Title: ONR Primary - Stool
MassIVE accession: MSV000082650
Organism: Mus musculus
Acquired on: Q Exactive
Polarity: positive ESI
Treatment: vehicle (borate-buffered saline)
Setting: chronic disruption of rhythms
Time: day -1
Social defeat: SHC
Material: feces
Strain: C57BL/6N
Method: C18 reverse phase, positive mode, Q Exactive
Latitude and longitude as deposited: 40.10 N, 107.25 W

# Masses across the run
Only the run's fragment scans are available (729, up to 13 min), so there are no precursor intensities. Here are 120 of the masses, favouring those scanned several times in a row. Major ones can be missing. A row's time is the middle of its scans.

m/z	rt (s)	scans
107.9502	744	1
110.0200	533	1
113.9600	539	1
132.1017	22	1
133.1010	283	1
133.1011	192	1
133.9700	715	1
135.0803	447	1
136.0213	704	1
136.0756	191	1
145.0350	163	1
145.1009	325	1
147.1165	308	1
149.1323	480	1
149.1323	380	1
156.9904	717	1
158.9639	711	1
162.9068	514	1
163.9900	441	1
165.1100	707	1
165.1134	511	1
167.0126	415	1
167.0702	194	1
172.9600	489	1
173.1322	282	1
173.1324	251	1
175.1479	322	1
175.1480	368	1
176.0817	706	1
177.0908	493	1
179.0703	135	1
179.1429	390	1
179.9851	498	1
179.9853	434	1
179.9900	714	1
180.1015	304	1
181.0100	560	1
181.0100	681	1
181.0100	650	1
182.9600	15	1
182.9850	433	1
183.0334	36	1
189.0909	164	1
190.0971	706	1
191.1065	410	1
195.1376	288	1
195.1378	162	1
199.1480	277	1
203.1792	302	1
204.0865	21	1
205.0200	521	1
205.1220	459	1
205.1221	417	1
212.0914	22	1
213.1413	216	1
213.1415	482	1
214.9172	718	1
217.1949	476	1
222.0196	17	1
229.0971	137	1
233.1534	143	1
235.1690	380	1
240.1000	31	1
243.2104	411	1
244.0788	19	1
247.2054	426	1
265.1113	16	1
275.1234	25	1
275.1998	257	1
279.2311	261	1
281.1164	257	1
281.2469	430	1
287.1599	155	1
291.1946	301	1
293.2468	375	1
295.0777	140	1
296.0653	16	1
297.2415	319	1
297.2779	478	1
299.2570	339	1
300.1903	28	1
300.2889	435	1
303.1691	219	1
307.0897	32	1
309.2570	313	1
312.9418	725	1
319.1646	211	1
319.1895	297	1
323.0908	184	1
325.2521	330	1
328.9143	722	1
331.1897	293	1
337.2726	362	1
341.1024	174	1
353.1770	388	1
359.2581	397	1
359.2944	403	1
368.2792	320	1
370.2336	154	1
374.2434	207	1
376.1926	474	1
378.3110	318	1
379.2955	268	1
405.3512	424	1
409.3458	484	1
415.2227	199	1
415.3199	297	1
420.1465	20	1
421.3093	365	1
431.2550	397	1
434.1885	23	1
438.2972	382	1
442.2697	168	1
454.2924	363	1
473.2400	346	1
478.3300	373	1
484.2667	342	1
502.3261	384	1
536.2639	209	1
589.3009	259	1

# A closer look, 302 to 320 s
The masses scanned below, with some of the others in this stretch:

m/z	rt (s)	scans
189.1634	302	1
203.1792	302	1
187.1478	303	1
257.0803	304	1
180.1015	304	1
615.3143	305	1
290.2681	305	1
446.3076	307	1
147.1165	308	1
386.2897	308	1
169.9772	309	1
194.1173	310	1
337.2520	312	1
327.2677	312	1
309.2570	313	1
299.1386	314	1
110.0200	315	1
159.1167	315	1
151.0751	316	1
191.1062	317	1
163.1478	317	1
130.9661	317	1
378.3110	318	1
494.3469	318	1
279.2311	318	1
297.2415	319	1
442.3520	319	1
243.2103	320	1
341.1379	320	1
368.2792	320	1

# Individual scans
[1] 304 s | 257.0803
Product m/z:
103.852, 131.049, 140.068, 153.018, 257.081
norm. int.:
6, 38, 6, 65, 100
C15H13O4+; most likely C15H12O4 as [M+H]+. No structure assigned. Confidence 0.98.
Chance of each structure for C15H12O4 [M+H]+: O=C1CC(=C2C=CCC=C2)Oc2cc(O)cc(O)c21 (in silico), p=10%; Pinocembrin chalcone, O=C(C=Cc1ccccc1)c1c(O)cc(O)cc1O, p=7%; something else, p=83%
Peaks: 131.049: C9H7O+; 153.018: C7H5O4+; 257.081: C15H13O4+ (precursor)

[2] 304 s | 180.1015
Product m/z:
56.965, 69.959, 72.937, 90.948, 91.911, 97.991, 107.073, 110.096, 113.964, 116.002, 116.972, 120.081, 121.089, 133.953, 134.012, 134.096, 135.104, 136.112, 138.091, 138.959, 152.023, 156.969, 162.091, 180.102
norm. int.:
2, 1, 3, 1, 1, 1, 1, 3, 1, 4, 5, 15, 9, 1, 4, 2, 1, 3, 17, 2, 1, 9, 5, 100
The ion is C10H14NO2+. A better scan would help confirm this. Confidence 0.93.
Peaks: 110.096: C7H12N+ (loss of C3H2O2); 120.081: C8H10N+ (loss of C2H4O2); 121.089: C8H11N+•; 134.096: C9H12N+ (loss of CH2O2); 136.112: C9H14N+ (loss of CO2); 138.091: C8H12NO+ (loss of C2H2O); 162.091: C10H12NO+ (loss of H2O); 180.102: C10H14NO2+ (precursor)

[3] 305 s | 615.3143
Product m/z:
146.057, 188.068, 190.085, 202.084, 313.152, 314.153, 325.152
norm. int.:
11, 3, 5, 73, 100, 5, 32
[M+Na]+ of C33H44N4O6, probably Urobilinogen, CCC1=C(C)C(Cc2[nH]c(Cc3[nH]c(CC4NC(=O)C(C)=C4CC)c(C)c3CCC(=O)O)c(CCC(=O)O)c2C)NC1=O. Confidence 0.74. Class: Tetrapyrroles and derivatives.
Chance of each structure for C33H44N4O6 [M+Na]+: Urobilinogen, CCC1=C(C)C(Cc2[nH]c(Cc3[nH]c(CC4NC(=O)C(C)=C4CC)c(C)c3CCC(=O)O)c(CCC(=O)O)c2C)NC1=O, p=74%; CCC1=C(C)C(Cc2[nH]c(Cc3[nH]c(CC4NC(=O)C(CC)=C4C)c(C)c3CCC(=O)O)c(CCC(=O)O)c2C)NC1=O, p=8%; something else, p=18%
Peaks: 146.057: C7H9NNaO+; 202.084: C10H13NNaO2+

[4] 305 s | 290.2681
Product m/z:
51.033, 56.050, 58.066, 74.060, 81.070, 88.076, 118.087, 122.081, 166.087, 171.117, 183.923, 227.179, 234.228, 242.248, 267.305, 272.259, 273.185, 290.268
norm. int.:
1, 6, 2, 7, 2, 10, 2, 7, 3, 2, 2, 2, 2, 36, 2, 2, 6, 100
C16H36NO3+; most likely C16H35NO3 as [M+H]+. No structure assigned. Confidence 0.86. Class: Organonitrogen compounds.
Chance of each structure for C16H35NO3 [M+H]+: N,N-bis(2-hydroxyethyl)dodecan-1-amine oxide, CCCCCCCCCCCC[N+]([O-])(CCO)CCO, p=49%; something else, p=51%
Peaks: 56.050: C3H6N+; 58.066: C3H8N+; 74.060: C3H8NO+; 81.070: C6H9+; 88.076: C4H10NO+; 118.087: C5H12NO2+; 122.081: C4H12NO3+; 242.248: C15H32NO+ (loss of CH4O2); 272.259: C16H34NO2+ (loss of H2O); 290.268: C16H36NO3+ (precursor)

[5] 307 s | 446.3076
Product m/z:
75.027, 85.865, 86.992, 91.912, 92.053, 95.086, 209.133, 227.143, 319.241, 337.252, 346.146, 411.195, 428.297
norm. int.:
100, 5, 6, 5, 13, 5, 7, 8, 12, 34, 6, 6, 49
Tentatively CSCCNC(=O)CCC(C)C1CCC2C3C(O)CC4CC(O)CCC4(C)C3CC(O)C12C (C27H47NO4S, [M+H-2H2O]+). Confidence 0.63.
Chance of each structure for C27H47NO4S [M+H-2H2O]+: CSCCNC(=O)CCC(C)C1CCC2C3C(O)CC4CC(O)CCC4(C)C3CC(O)C12C, p=63%; something else, p=37%
Peaks: 75.027: C3H7S+; 92.053: C3H10NS+; 95.086: C7H11+; 209.133: C16H17+; 227.143: C16H19O+; 319.241: C24H31+; 337.252: C24H33O+; 428.297: C27H42NOS+ (loss of H2O)

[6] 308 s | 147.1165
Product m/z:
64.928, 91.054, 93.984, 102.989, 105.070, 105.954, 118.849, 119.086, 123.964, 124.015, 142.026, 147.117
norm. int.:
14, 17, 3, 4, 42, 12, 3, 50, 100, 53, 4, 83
Best ion formula, uncertain: C11H15+.

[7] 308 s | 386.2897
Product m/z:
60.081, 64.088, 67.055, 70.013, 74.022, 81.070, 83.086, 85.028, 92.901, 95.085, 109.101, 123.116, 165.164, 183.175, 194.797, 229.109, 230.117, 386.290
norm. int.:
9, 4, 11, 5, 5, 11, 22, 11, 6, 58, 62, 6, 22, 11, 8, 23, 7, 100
The ion is C21H40NO5+. Confidence 1.00.
Peaks: 60.081: C3H10N+; 67.055: C5H7+; 81.070: C6H9+; 83.086: C6H11+; 85.028: C4H5O2+; 95.085: C7H11+; 109.101: C8H13+; 123.116: C9H15+; 165.164: C12H21+; 183.175: C12H23O+; 386.290: C21H40NO5+ (precursor)

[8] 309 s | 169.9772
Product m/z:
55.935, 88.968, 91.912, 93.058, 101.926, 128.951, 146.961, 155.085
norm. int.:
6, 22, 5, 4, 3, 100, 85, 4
Likely inorganic or metal-containing ion. Confidence 0.80.

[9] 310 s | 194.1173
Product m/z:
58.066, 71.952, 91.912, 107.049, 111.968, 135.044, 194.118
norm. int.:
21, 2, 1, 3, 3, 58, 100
Tentatively (4-carboxyphenyl)methyl-trimethylazanium, C[N+](C)(C)Cc1ccc(C(=O)O)cc1 (C11H16NO2, [M]+). Confidence 0.58.
Chance of each structure for C11H16NO2 [M]+: (4-carboxyphenyl)methyl-trimethylazanium, C[N+](C)(C)Cc1ccc(C(=O)O)cc1, p=58%; (3-carboxyphenyl)methyl-trimethylazanium, C[N+](C)(C)Cc1cccc(C(=O)O)c1, p=6%; something else, p=36%
Peaks: 58.066: C3H8N+; 107.049: C7H7O+ (loss of C4H9NO); 135.044: C8H7O2+ (loss of C3H9N); 194.118: C11H16NO2+ (precursor)

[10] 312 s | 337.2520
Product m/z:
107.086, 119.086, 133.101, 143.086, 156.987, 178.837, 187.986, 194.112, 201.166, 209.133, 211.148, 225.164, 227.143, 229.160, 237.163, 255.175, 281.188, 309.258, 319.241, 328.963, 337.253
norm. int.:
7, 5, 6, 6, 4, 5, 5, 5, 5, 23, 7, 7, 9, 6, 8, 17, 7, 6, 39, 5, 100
The ion is C24H33O+. Confidence 0.96.
Peaks: 107.086: C8H11+; 119.086: C9H11+; 133.101: C10H13+; 143.086: C11H11+; 209.133: C16H17+; 211.148: C16H19+; 225.164: C17H21+; 227.143: C16H19O+; 237.163: C18H21+; 255.175: C18H23O+ (loss of C6H10); 309.258: C23H33+ (loss of CO); 337.253: C24H33O+ (precursor)

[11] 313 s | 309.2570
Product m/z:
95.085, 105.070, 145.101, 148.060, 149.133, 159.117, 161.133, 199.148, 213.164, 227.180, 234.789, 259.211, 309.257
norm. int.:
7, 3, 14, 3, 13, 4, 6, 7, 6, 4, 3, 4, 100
The ion is C23H33+. A better scan would help confirm this. Confidence 0.95.
Peaks: 95.085: C7H11+; 105.070: C8H9+; 145.101: C11H13+; 149.133: C11H17+; 159.117: C12H15+; 161.133: C12H17+; 199.148: C15H19+; 213.164: C16H21+ (loss of C7H12); 227.180: C17H23+ (loss of C6H10); 309.257: C23H33+ (precursor)

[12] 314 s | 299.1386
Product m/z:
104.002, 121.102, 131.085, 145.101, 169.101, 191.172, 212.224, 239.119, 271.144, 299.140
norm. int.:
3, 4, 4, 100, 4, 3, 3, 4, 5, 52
Best ion formula, uncertain: C17H19N2O3+. Confidence 0.60.
Chance of each structure for C17H18N2O3 [M+H]+: Cc1cc(C)cc(CC2CC(=O)N(c3cc(C)on3)C2=O)c1, p=10%; something else, p=90%
Peaks: 145.101: C11H13+; 271.144: C16H19N2O2+ (loss of CO); 299.140: C17H19N2O3+ (precursor)

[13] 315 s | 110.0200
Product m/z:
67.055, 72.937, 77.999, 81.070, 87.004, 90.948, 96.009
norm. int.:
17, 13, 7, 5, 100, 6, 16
Unknown.

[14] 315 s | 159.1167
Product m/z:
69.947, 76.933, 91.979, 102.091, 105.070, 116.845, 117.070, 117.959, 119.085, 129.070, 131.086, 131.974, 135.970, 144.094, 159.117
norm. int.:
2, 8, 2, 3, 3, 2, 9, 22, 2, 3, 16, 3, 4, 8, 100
The ion is C12H15+. Confidence 1.00.
Peaks: 105.070: C8H9+ (loss of C4H6); 117.070: C9H9+ (loss of C3H6); 119.085: C9H11+ (loss of C3H4); 129.070: C10H9+ (loss of C2H6); 131.086: C10H11+ (loss of C2H4); 144.094: C11H12+•; 159.117: C12H15+ (precursor)

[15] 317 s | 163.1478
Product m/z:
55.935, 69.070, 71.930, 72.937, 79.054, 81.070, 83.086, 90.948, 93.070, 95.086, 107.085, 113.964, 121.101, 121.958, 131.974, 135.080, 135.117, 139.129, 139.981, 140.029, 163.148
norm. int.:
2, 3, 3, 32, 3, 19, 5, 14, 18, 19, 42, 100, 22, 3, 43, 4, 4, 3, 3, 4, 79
The ion is C12H19+. A better scan would help confirm this.

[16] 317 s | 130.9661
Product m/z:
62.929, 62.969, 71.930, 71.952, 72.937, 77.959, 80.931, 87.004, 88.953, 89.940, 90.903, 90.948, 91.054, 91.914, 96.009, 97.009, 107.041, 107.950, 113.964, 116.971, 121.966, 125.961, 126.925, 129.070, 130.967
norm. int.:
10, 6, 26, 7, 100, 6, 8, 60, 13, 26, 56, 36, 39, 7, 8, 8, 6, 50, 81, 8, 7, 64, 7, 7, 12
Likely inorganic or metal-containing ion. Confidence 0.80.

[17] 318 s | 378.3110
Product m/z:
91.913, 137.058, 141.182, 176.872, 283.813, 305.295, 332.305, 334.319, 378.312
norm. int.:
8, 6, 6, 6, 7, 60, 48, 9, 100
The ion is C22H40N3O2+. Confidence 0.91. Class: Carboxylic acids and derivatives.
Chance of each structure for C22H39N3O2 [M+H]+: CCCCCCC=CCCCCCCCCNC(Cc1cnc[nH]1)C(=O)O (in silico), p=11%; something else, p=89%
Peaks: 137.058: C6H7N3O+•; 305.295: C20H37N2+ (loss of C2H3NO2); 332.305: C21H38N3+ (loss of CH2O2); 378.312: C22H40N3O2+ (precursor)

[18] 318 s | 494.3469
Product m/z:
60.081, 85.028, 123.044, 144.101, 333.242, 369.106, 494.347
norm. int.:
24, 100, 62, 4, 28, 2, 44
CAR 21:4;O2, C28H47NO6, [M+H]+; acylcarnitine by its class-specific fragments.
Peaks: 60.081: C3H10N+; 85.028: C4H5O2+; 123.044: C7H7O2+; 144.101: C7H14NO2+; 333.242: C21H33O3+; 494.347: C28H48NO6+ (precursor)

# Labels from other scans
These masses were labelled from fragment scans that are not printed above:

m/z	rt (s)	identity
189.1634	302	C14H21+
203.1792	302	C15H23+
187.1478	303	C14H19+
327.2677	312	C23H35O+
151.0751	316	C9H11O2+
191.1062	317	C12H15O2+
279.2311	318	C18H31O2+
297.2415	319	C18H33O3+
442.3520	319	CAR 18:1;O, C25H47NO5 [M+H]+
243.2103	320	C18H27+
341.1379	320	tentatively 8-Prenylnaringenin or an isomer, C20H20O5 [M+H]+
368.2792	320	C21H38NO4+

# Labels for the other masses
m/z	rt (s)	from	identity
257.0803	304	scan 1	probably C15H12O4 [M+H]+
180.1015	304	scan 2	probably C10H14NO2+
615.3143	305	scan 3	likely Urobilinogen, C33H44N4O6 [M+Na]+
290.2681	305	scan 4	probably C16H35NO3 [M+H]+
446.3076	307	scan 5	tentatively CSCCNC(=O)CCC(C)C1CCC2C3C(O)CC4CC(O)CCC4(C)C3CC(O)C12C, C27H47NO4S [M+H-2H2O]+
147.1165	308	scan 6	tentatively C11H15+
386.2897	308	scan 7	C21H40NO5+
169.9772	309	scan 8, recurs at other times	probably an inorganic or metal-containing ion (perhaps background, or a peak's tail)
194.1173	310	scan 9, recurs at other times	tentatively (4-carboxyphenyl)methyl-trimethylazanium, C11H16NO2 [M]+, usually a lab contaminant (perhaps background, or a peak's tail)
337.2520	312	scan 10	C24H33O+
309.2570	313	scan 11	probably C23H33+
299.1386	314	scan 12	tentatively C17H19N2O3+
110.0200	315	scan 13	unknown
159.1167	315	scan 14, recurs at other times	C12H15+ (perhaps background, or a peak's tail)
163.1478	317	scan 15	probably C12H19+
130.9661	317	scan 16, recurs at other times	probably an inorganic or metal-containing ion (perhaps background, or a peak's tail)
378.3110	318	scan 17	C22H40N3O2+
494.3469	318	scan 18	CAR 21:4;O2, C28H47NO6 [M+H]+